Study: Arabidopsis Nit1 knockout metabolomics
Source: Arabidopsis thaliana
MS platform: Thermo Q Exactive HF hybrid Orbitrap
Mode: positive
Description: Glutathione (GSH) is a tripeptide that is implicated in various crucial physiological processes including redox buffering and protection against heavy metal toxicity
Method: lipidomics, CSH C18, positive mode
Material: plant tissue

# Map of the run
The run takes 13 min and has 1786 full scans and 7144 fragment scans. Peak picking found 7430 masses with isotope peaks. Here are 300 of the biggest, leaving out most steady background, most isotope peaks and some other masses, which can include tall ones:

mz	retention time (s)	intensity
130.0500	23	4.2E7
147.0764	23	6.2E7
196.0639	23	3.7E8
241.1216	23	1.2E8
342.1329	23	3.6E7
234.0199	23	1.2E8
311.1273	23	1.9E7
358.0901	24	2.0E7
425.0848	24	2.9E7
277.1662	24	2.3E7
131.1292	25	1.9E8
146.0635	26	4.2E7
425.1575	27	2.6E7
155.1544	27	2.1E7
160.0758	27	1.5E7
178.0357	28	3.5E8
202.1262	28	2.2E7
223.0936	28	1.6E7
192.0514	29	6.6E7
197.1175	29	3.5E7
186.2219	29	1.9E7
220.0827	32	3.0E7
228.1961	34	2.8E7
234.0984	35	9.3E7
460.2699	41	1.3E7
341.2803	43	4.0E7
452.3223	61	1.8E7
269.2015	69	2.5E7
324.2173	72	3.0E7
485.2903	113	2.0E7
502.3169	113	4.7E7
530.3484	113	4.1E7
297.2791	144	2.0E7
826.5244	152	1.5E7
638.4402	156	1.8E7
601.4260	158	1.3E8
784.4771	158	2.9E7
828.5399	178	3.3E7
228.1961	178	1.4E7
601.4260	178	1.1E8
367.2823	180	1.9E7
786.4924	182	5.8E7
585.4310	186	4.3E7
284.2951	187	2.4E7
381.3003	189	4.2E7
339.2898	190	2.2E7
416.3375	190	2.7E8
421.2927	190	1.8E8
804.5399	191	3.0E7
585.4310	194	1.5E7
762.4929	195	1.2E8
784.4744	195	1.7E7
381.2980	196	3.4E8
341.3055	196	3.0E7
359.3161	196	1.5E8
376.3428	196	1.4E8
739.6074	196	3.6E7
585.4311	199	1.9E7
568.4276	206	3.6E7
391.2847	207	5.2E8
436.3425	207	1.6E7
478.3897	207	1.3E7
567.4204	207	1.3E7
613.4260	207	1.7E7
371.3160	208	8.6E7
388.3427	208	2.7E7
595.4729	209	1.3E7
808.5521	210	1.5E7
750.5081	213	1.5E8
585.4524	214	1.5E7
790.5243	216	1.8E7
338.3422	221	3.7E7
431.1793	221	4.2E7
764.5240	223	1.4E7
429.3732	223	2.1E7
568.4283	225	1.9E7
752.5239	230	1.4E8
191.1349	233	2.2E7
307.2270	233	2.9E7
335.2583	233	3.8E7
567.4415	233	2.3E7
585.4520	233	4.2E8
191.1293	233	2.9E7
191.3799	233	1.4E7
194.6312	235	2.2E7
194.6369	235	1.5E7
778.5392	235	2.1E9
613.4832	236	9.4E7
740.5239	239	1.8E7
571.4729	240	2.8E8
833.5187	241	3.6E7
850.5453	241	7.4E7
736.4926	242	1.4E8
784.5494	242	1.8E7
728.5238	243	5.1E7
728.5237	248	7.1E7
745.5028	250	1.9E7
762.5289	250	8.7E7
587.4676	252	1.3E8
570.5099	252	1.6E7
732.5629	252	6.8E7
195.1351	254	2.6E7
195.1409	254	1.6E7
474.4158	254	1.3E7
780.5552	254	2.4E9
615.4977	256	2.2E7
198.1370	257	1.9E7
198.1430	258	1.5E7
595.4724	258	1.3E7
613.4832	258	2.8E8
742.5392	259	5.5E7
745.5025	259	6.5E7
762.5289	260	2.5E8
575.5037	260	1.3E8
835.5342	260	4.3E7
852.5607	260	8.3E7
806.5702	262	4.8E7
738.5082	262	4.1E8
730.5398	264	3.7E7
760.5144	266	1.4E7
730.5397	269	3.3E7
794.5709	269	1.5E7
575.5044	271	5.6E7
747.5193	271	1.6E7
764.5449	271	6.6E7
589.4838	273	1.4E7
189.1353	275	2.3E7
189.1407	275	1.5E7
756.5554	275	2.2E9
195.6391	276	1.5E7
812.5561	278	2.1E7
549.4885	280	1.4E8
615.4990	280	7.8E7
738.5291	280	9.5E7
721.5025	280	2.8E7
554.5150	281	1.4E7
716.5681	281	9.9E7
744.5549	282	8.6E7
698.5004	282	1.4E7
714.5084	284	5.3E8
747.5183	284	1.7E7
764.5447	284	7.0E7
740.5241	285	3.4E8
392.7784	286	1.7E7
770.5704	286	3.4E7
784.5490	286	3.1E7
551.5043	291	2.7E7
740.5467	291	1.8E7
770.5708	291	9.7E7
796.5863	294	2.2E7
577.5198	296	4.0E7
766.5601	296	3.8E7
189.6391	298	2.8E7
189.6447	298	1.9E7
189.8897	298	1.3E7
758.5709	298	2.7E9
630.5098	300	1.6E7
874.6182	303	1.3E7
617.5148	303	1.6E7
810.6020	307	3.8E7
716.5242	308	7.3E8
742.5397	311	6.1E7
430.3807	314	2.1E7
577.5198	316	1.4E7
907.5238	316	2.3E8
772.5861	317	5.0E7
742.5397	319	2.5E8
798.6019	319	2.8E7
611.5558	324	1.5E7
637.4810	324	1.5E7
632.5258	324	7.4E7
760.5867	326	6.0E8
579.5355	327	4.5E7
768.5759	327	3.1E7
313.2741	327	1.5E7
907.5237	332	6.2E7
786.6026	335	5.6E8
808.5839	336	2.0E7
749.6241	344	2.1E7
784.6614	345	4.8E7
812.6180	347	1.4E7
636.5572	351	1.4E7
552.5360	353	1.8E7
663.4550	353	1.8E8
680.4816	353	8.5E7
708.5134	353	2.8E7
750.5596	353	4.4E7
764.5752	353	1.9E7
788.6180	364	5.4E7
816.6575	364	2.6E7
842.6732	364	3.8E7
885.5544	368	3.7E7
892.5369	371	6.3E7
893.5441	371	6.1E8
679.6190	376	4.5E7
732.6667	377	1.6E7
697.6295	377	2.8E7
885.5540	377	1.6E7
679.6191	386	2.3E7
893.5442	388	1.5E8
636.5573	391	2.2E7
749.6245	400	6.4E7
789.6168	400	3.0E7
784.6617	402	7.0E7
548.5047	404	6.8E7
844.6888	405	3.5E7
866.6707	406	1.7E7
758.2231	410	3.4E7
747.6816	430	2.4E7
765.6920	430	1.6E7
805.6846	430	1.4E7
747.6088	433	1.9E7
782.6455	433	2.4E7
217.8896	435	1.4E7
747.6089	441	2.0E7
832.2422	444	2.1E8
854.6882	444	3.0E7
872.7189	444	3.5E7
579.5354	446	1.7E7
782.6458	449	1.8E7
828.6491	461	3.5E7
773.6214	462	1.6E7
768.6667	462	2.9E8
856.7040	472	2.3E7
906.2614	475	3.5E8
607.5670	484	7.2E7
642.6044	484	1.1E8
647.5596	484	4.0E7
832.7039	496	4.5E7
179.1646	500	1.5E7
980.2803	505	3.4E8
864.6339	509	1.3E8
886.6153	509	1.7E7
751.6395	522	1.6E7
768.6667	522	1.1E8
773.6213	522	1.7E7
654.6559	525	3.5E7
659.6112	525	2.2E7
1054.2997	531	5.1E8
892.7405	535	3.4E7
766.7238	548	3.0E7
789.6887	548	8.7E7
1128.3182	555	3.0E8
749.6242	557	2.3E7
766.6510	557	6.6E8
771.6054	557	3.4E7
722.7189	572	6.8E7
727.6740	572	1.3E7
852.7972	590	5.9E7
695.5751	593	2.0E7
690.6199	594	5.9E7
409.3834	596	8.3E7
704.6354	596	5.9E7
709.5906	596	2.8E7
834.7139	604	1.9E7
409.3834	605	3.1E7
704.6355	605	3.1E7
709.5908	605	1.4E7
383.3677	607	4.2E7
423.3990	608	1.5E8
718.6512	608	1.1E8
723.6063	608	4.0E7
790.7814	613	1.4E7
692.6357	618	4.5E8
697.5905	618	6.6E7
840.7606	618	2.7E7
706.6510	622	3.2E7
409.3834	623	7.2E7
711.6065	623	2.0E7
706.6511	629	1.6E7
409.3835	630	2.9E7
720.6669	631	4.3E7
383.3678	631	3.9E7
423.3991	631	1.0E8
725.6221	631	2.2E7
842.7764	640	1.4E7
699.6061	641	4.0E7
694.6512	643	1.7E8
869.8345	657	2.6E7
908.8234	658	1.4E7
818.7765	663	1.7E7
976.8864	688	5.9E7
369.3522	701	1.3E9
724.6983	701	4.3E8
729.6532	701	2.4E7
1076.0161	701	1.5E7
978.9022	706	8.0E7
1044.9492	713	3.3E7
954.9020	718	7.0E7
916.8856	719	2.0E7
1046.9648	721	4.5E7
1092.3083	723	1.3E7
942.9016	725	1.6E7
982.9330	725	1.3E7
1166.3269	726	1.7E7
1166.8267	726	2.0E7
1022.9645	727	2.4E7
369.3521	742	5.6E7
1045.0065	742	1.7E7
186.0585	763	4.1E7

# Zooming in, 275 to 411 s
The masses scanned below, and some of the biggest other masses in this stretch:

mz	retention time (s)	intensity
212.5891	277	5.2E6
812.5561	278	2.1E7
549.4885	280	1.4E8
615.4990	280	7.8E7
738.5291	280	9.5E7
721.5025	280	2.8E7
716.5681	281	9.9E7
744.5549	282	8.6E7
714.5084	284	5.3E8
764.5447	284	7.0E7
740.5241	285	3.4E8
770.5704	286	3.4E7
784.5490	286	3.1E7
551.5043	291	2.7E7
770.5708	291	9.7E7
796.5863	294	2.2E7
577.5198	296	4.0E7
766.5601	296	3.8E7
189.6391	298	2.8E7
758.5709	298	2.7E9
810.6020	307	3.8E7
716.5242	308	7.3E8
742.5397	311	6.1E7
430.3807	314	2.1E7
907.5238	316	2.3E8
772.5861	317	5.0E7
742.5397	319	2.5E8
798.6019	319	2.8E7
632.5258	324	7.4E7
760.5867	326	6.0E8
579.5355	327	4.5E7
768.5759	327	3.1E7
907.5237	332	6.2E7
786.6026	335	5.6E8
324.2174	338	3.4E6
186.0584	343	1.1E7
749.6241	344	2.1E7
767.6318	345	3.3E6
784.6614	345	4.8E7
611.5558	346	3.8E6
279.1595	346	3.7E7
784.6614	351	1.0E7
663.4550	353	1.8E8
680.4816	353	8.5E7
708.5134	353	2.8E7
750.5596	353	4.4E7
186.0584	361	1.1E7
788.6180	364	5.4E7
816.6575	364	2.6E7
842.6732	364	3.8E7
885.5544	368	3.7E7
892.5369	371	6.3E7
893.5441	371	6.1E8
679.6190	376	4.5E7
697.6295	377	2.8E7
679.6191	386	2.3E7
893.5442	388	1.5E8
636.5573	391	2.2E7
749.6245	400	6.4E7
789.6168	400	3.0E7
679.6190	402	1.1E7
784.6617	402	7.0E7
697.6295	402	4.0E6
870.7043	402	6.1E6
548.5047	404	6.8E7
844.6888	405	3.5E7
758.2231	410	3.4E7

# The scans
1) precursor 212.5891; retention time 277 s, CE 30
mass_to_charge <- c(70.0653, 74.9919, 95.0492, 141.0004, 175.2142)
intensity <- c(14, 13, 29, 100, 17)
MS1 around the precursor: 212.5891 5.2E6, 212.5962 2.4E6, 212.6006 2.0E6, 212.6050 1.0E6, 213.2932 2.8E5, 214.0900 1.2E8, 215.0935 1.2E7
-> Formula: undetermined. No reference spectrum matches. The spectrum may be mixed.

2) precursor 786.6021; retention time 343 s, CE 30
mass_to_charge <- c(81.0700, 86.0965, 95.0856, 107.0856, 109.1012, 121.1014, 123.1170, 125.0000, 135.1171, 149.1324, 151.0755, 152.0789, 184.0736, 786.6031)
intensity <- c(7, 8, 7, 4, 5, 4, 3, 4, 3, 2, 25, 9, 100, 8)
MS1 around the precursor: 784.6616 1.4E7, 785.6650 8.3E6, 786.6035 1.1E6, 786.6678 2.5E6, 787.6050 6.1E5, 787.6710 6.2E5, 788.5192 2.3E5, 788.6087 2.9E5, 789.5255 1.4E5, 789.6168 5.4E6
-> Peaks explained: 184.0736 C5H15NO4P+, 151.0755 C9H11O2+, 109.1012 C8H13+, 95.0856 C7H11+, 86.0965 C5H12N+, 81.0700 C6H9+. Tentative composition C44H85NO8P+. Class: Glycerophospholipids. The spectrum may be mixed.

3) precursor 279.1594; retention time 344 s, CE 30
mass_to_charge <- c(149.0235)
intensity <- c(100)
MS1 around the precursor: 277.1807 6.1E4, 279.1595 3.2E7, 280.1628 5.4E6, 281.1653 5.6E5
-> [M+H]+ of C16H22O4; a weak lead is Dibutyl phthalate, CCCCOC(=O)c1ccccc1C(=O)OCCCC or something close to it. Class: Benzene and substituted derivatives.
Structure candidates for C16H22O4 [M+H]+, most likely first: 0.47 Dibutyl phthalate, CCCCOC(=O)c1ccccc1C(=O)OCCCC; 0.06 Diisobutyl phthalate, CC(C)COC(=O)c1ccccc1C(=O)OCC(C)C; 0.06 Octyl hydrogen phthalate, CCCCCCCCOC(=O)c1ccccc1C(=O)O; 0.41 other

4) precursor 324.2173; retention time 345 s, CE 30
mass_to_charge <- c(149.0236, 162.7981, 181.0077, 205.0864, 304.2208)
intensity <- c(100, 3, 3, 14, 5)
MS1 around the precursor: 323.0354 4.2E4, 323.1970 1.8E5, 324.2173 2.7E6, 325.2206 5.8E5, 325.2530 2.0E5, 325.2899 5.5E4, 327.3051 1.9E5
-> Ion C18H30NO4+, likely [M+NH4]+ of C18H26O4; structure open. Class: Benzene and substituted derivatives.
Structure candidates for C18H26O4 [M+NH4]+, most likely first: 0.13 1-O-butyl 2-O-hexyl benzene-1,2-dicarboxylate, CCCCCCOC(=O)c1ccccc1C(=O)OCCCC; 0.87 other

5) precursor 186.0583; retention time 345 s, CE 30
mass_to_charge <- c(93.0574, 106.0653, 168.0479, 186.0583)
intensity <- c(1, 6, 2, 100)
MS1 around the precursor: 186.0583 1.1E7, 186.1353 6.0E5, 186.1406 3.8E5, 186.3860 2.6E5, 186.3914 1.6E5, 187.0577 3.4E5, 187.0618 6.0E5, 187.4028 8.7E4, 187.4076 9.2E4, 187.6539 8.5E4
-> Precursor loses H2O to 168.0479. Tentative composition C8H12NO2S+. This spectrum alone may not be enough to confirm it.

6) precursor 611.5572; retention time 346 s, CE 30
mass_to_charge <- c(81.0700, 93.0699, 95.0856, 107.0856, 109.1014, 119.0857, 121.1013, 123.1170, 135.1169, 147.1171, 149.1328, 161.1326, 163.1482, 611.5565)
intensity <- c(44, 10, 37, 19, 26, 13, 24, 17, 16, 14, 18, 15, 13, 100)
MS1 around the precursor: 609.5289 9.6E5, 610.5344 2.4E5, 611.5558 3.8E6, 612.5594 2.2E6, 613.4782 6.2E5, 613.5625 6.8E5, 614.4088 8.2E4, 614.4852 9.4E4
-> Small ions: 149.1328 C11H17+, 109.1014 C8H13+, 107.0856 C8H11+, 95.0856 C7H11+, 81.0700 C6H9+. Tentative formulas, best first: C45H71+ 0.19. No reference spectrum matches.

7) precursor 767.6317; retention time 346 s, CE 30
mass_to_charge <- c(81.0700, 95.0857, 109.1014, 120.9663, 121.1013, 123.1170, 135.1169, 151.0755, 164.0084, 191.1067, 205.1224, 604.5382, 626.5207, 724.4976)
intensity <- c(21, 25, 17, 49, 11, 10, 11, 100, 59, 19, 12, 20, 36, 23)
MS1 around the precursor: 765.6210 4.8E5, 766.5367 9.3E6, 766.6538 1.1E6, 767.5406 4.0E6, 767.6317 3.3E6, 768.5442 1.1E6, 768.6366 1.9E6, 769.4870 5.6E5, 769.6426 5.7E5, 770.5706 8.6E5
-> Tentative composition C53H83O3+. The spectrum may be mixed.

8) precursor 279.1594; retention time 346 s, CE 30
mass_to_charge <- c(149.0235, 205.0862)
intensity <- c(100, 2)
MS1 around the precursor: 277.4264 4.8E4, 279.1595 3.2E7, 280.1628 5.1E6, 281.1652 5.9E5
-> [M+H]+ of C16H22O4; a weak lead is Dibutyl phthalate, CCCCOC(=O)c1ccccc1C(=O)OCCCC or something close to it. Class: Benzene and substituted derivatives.
Structure candidates for C16H22O4 [M+H]+, most likely first: 0.48 Dibutyl phthalate, CCCCOC(=O)c1ccccc1C(=O)OCCCC; 0.07 Diisobutyl phthalate, CC(C)COC(=O)c1ccccc1C(=O)OCC(C)C; 0.06 Octyl hydrogen phthalate, CCCCCCCCOC(=O)c1ccccc1C(=O)O; 0.39 other

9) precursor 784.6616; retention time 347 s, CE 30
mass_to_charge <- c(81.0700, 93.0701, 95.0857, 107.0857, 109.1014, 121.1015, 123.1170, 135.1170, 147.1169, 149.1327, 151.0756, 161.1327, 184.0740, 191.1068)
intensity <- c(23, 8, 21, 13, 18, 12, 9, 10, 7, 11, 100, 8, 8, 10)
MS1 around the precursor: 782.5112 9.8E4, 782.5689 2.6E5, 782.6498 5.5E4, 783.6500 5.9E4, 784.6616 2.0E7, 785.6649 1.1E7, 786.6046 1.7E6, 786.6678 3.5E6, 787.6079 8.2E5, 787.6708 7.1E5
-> Tentative composition C53H86NO3+.

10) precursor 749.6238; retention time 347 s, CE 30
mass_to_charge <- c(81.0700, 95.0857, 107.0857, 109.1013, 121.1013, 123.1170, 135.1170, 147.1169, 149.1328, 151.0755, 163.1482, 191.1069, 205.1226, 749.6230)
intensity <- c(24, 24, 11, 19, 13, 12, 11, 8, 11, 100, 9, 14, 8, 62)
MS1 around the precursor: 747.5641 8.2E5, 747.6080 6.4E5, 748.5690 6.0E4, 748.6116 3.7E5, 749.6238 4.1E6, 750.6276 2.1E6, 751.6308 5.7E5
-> Tentative composition C53H81O2+. Class: Prenol lipids.
Structure candidates for C53H80O2 [M+H]+, most likely first: 0.23 Plastoquinone, CC(C)=CCCC(C)=CCCC(C)=CCCC(C)=CCCC(C)=CCCC(C)=CCCC(C)=CCCC(C)=CCCC(C)=CCC1=CC(=O)C(C)=C(C)C1=O; 0.04 CC(C)=CCCC(C)=CCCC(C)=CCCC(C)=CCCC(C)=CCCC=C(C)CCC(C)=CCCC(C)=CCCC(C)=CCC1=CC(=O)C(C)=C(C)C1=O; 0.73 other

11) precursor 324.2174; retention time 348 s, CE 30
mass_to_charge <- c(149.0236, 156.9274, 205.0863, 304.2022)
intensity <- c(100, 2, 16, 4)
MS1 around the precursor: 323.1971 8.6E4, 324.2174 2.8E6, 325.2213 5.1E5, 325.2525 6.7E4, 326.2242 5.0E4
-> Ion C18H30NO4+, likely [M+NH4]+ of C18H26O4; structure open. Class: Benzene and substituted derivatives.
Structure candidates for C18H26O4 [M+NH4]+, most likely first: 0.12 1-O-butyl 2-O-hexyl benzene-1,2-dicarboxylate, CCCCCCOC(=O)c1ccccc1C(=O)OCCCC; 0.88 other

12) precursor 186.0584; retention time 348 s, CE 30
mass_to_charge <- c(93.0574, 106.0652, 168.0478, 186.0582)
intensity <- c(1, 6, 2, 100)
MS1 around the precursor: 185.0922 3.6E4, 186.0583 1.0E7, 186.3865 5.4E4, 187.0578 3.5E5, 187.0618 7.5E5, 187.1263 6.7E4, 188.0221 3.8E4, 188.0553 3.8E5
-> Precursor loses H2O to 168.0478. Tentative composition C8H12NO2S+. This spectrum alone may not be enough to confirm it.

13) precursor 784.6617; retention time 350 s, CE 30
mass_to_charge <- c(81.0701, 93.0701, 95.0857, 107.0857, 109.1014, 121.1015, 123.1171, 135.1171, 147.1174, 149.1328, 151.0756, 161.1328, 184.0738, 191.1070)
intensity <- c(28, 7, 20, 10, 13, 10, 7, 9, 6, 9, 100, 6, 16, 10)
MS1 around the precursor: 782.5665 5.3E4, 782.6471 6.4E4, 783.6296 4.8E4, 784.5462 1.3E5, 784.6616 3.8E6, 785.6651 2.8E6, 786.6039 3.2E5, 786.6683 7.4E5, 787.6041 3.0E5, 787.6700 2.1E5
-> Tentative composition C53H86NO3+.

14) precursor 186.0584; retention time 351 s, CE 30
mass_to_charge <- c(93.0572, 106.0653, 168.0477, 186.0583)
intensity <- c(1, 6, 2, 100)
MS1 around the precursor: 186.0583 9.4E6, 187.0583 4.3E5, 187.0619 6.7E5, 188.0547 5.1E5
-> Precursor loses H2O to 168.0477. Tentative composition C8H12NO2S+. This spectrum alone may not be enough to confirm it.

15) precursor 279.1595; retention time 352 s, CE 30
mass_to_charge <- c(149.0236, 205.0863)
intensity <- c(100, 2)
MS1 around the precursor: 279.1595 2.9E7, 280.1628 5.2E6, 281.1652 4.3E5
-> [M+H]+ of C16H22O4; a weak lead is Dibutyl phthalate, CCCCOC(=O)c1ccccc1C(=O)OCCCC or something close to it. Class: Benzene and substituted derivatives.
Structure candidates for C16H22O4 [M+H]+, most likely first: 0.48 Dibutyl phthalate, CCCCOC(=O)c1ccccc1C(=O)OCCCC; 0.07 Diisobutyl phthalate, CC(C)COC(=O)c1ccccc1C(=O)OCC(C)C; 0.06 Octyl hydrogen phthalate, CCCCCCCCOC(=O)c1ccccc1C(=O)O; 0.03 Butyl isobutyl phthalate, CCCCOC(=O)c1ccccc1C(=O)OCC(C)C; 0.36 other

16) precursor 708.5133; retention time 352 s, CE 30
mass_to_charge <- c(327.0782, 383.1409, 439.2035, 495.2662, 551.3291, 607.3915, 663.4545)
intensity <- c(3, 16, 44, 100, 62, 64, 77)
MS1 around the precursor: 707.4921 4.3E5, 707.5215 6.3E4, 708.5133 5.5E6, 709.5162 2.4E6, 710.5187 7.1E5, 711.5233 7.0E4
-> Precursor loses C2H7N to 663.4545. Tentative formulas, best first: C44H71NO4P+ 0.08. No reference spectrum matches.

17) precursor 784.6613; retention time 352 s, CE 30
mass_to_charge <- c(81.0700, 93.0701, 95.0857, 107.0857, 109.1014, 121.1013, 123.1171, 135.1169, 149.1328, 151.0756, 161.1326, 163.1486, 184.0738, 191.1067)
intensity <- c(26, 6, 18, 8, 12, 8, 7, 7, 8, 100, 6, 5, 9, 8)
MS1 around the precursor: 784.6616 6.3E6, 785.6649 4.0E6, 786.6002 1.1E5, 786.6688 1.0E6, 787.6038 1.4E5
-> Assigned ions: 151.0756 C9H11O2+, 95.0857 C7H11+, 81.0700 C6H9+. Tentative composition C53H86NO3+.

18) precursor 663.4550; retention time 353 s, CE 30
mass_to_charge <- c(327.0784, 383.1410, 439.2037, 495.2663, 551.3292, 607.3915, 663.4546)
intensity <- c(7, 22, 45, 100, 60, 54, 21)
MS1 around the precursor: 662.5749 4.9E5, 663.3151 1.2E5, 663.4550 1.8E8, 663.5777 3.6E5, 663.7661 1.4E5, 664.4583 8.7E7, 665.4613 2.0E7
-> [M+H]+, C42H63O4P, CC(C)(C)c1ccc(OP(=O)(Oc2ccc(C(C)(C)C)cc2C(C)(C)C)Oc2ccc(C(C)(C)C)cc2C(C)(C)C)c(C(C)(C)C)c1, Tris(2,4-di-tert-butylphenyl)phosphate [level 2]

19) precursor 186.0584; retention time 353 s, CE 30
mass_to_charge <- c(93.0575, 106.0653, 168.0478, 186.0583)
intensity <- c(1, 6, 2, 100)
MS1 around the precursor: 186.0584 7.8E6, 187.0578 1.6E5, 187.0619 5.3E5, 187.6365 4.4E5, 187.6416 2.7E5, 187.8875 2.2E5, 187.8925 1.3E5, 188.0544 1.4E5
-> Precursor loses H2O to 168.0478. Tentative composition C8H12NO2S+. This spectrum alone may not be enough to confirm it.

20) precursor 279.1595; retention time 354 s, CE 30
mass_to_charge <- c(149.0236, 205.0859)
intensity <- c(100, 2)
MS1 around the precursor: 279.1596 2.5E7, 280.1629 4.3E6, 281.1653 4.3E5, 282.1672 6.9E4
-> [M+H]+ of C16H22O4; a weak lead is Dibutyl phthalate, CCCCOC(=O)c1ccccc1C(=O)OCCCC or something close to it.
Structure candidates for C16H22O4 [M+H]+, most likely first: 0.48 Dibutyl phthalate, CCCCOC(=O)c1ccccc1C(=O)OCCCC; 0.07 Diisobutyl phthalate, CC(C)COC(=O)c1ccccc1C(=O)OCC(C)C; 0.05 Octyl hydrogen phthalate, CCCCCCCCOC(=O)c1ccccc1C(=O)O; 0.40 other

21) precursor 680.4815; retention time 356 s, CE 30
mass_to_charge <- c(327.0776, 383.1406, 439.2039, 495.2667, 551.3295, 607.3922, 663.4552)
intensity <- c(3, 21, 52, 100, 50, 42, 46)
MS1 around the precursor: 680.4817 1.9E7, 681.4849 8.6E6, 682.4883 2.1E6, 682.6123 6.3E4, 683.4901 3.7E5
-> Elutes with scan 18, and the two masses fit one molecule, C42H63O4P, as [M+H]+ there and [M+NH4]+ here. Precursor loses NH3 to 663.4552. Likely Tris(2,4-di-tert-butylphenyl)phosphate, CC(C)(C)c1ccc(OP(=O)(Oc2ccc(C(C)(C)C)cc2C(C)(C)C)Oc2ccc(C(C)(C)C)cc2C(C)(C)C)c(C(C)(C)C)c1 (C42H63O4P, [M+NH4]+). Class: Organic phosphoric acids and derivatives.
Structure candidates for C42H63O4P [M+NH4]+, most likely first: 0.84 Tris(2,4-di-tert-butylphenyl)phosphate, CC(C)(C)c1ccc(OP(=O)(Oc2ccc(C(C)(C)C)cc2C(C)(C)C)Oc2ccc(C(C)(C)C)cc2C(C)(C)C)c(C(C)(C)C)c1; 0.16 other

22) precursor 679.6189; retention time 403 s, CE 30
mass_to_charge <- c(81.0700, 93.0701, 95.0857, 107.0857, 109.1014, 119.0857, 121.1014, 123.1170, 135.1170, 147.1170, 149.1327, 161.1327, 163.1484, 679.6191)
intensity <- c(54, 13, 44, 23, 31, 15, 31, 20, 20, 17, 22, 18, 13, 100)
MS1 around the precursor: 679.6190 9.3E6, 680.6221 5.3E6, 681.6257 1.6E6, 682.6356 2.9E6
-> Small ions: 149.1327 C11H17+, 109.1014 C8H13+, 107.0857 C8H11+, 95.0857 C7H11+, 81.0700 C6H9+. Tentative formulas, best first: C50H79+ 0.85. If right, neutral C50H78, [M+H]+. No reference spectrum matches.

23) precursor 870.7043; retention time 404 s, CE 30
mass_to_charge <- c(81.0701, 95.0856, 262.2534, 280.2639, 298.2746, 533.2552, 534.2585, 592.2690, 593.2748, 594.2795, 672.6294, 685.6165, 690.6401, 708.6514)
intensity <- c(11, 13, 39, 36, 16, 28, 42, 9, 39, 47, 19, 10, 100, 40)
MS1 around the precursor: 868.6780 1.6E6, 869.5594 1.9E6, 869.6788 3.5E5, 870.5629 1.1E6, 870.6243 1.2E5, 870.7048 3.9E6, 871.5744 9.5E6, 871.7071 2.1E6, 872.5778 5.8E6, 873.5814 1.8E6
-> Precursor loses C6H10O5 to 708.6514, C6H12O6 to 690.6401. Assigned ions: 708.6514 C44H86NO5+, 690.6401 C44H84NO4+, 672.6294 C44H82NO3+, 298.2746 C18H36NO2+, 280.2639 C18H34NO+, 262.2534 C18H32N+. Tentatively the lipid HexCer 44:2;O4 (C50H95NO10, [M+H]+).

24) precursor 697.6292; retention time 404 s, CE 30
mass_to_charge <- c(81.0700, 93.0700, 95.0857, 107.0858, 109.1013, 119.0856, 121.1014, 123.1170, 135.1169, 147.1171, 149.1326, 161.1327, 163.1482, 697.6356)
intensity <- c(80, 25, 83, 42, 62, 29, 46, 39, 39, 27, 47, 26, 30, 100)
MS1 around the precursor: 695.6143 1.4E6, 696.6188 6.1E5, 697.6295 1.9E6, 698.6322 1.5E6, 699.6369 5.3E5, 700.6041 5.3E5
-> Small ions: 149.1326 C11H17+, 109.1013 C8H13+, 107.0858 C8H11+, 95.0857 C7H11+, 81.0700 C6H9+. Tentative formulas, best first: C50H81O+ 0.88. If right, neutral C50H80O, [M+H]+. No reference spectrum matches.

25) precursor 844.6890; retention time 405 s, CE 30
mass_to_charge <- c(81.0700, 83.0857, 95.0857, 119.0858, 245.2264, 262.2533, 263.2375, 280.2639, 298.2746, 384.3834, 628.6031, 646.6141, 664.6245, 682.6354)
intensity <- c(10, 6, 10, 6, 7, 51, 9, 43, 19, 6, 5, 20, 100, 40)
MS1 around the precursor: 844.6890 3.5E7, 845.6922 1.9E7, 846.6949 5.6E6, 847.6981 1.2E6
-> Ion C48H94NO10+, likely [M+H]+ of C48H93NO10; structure open. Class: Sphingolipids.

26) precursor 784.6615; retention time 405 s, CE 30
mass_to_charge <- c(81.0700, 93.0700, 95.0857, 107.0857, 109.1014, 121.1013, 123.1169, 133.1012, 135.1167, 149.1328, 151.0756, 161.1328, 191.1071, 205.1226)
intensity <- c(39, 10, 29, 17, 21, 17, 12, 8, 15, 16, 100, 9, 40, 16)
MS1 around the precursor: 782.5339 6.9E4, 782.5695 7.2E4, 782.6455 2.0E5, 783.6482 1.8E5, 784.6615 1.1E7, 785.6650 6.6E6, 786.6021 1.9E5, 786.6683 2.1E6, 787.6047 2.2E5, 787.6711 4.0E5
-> Assigned product ions: 191.1071 C12H15O2+, 151.0756 C9H11O2+, 109.1014 C8H13+, 107.0857 C8H11+, 95.0857 C7H11+, 81.0700 C6H9+. Tentative composition C53H86NO3+.

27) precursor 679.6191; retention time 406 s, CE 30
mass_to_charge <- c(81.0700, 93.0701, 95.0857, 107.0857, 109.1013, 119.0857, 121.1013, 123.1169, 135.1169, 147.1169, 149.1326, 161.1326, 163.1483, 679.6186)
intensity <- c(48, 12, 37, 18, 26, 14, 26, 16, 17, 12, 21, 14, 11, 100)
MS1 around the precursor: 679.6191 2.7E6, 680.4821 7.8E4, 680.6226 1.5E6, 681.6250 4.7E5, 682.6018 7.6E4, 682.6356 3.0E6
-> Small ions: 149.1326 C11H17+, 109.1013 C8H13+, 107.0857 C8H11+, 95.0857 C7H11+, 81.0700 C6H9+. Tentative formulas, best first: C50H79+ 0.81. If right, neutral C50H78, [M+H]+. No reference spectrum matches.

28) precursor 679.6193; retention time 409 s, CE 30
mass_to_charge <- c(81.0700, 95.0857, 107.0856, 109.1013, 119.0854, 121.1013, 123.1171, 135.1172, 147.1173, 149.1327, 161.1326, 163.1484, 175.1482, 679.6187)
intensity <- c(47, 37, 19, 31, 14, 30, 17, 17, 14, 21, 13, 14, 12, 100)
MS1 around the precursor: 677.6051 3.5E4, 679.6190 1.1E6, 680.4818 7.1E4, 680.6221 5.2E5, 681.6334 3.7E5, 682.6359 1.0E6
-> Small ions: 149.1327 C11H17+, 109.1013 C8H13+, 107.0856 C8H11+, 95.0857 C7H11+, 81.0700 C6H9+. Tentative formulas, best first: C50H79+ 0.67. If right, neutral C50H78, [M+H]+. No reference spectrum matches.

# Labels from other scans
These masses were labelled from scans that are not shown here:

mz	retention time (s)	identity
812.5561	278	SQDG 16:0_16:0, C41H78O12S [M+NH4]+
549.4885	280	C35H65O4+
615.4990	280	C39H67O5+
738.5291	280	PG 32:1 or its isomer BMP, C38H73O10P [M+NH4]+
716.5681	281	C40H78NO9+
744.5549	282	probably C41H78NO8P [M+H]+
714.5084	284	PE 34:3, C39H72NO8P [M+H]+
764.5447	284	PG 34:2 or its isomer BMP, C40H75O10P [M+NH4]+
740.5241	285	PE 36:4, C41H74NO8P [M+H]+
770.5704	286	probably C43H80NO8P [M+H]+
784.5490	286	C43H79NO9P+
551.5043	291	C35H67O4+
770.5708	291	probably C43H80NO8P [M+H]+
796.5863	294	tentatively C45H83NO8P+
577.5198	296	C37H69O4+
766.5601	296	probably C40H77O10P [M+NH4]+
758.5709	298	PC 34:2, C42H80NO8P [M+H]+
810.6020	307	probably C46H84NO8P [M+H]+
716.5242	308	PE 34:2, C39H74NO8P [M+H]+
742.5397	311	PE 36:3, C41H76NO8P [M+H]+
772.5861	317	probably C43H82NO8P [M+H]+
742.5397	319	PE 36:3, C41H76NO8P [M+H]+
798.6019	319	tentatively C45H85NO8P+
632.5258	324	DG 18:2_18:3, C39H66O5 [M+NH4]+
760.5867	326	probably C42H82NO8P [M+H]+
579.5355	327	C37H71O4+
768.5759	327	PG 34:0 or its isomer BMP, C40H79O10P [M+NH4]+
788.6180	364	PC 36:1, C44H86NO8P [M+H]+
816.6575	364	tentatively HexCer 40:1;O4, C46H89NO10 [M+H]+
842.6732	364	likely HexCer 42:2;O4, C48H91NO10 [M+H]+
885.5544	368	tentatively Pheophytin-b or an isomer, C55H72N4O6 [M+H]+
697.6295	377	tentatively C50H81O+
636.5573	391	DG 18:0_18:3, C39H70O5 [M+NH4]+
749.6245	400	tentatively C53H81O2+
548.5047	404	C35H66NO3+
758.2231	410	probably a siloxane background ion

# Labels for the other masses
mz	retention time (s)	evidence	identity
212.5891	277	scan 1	unknown
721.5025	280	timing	probably [M+H]+ of the molecule that gives 738.5291 (PG 32:1 or its isomer BMP)
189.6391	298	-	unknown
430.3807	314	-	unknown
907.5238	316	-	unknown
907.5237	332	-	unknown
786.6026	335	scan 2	tentatively C44H85NO8P+ (the spectrum may be mixed)
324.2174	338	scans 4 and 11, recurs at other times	probably C18H26O4 [M+NH4]+ (perhaps background, or a peak's tail)
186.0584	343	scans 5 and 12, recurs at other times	tentatively C8H12NO2S+ (perhaps background, or a peak's tail)
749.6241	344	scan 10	tentatively C53H81O2+
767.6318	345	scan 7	tentatively C53H83O3+ (the spectrum may be mixed)
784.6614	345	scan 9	tentatively C53H86NO3+
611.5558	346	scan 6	unknown
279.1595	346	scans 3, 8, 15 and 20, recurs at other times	tentatively Dibutyl phthalate or an isomer, C16H22O4 [M+H]+, usually a lab contaminant (perhaps background, or a peak's tail)
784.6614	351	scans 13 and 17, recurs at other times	tentatively C53H86NO3+ (perhaps background, or a peak's tail)
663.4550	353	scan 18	putatively Tris(2,4-di-tert-butylphenyl)phosphate, C42H63O4P [M+H]+, usually a lab contaminant
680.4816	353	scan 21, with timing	probably [M+NH4]+ of the molecule that gives 663.4550 (putatively Tris(2,4-di-tert-butylphenyl)phosphate), usually a lab contaminant
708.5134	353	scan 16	unknown
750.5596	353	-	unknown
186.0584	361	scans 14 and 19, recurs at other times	tentatively C8H12NO2S+ (perhaps background, or a peak's tail)
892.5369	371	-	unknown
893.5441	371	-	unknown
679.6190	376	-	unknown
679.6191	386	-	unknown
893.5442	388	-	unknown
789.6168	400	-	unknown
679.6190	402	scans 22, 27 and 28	unknown
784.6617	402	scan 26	tentatively C53H86NO3+
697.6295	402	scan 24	unknown
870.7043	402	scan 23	tentatively HexCer 44:2;O4, C50H95NO10 [M+H]+
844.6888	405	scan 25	probably C48H93NO10 [M+H]+

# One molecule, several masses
- At 280 s, 2 masses probably come from one molecule, PG 32:1 or its isomer BMP (C38H73O10P): 738.5291 [M+NH4]+ and 721.5025 [M+H]+.
- At 353 s, 2 masses probably come from one molecule, putatively Tris(2,4-di-tert-butylphenyl)phosphate (C42H63O4P), usually a lab contaminant: 663.4550 [M+H]+ and 680.4816 [M+NH4]+.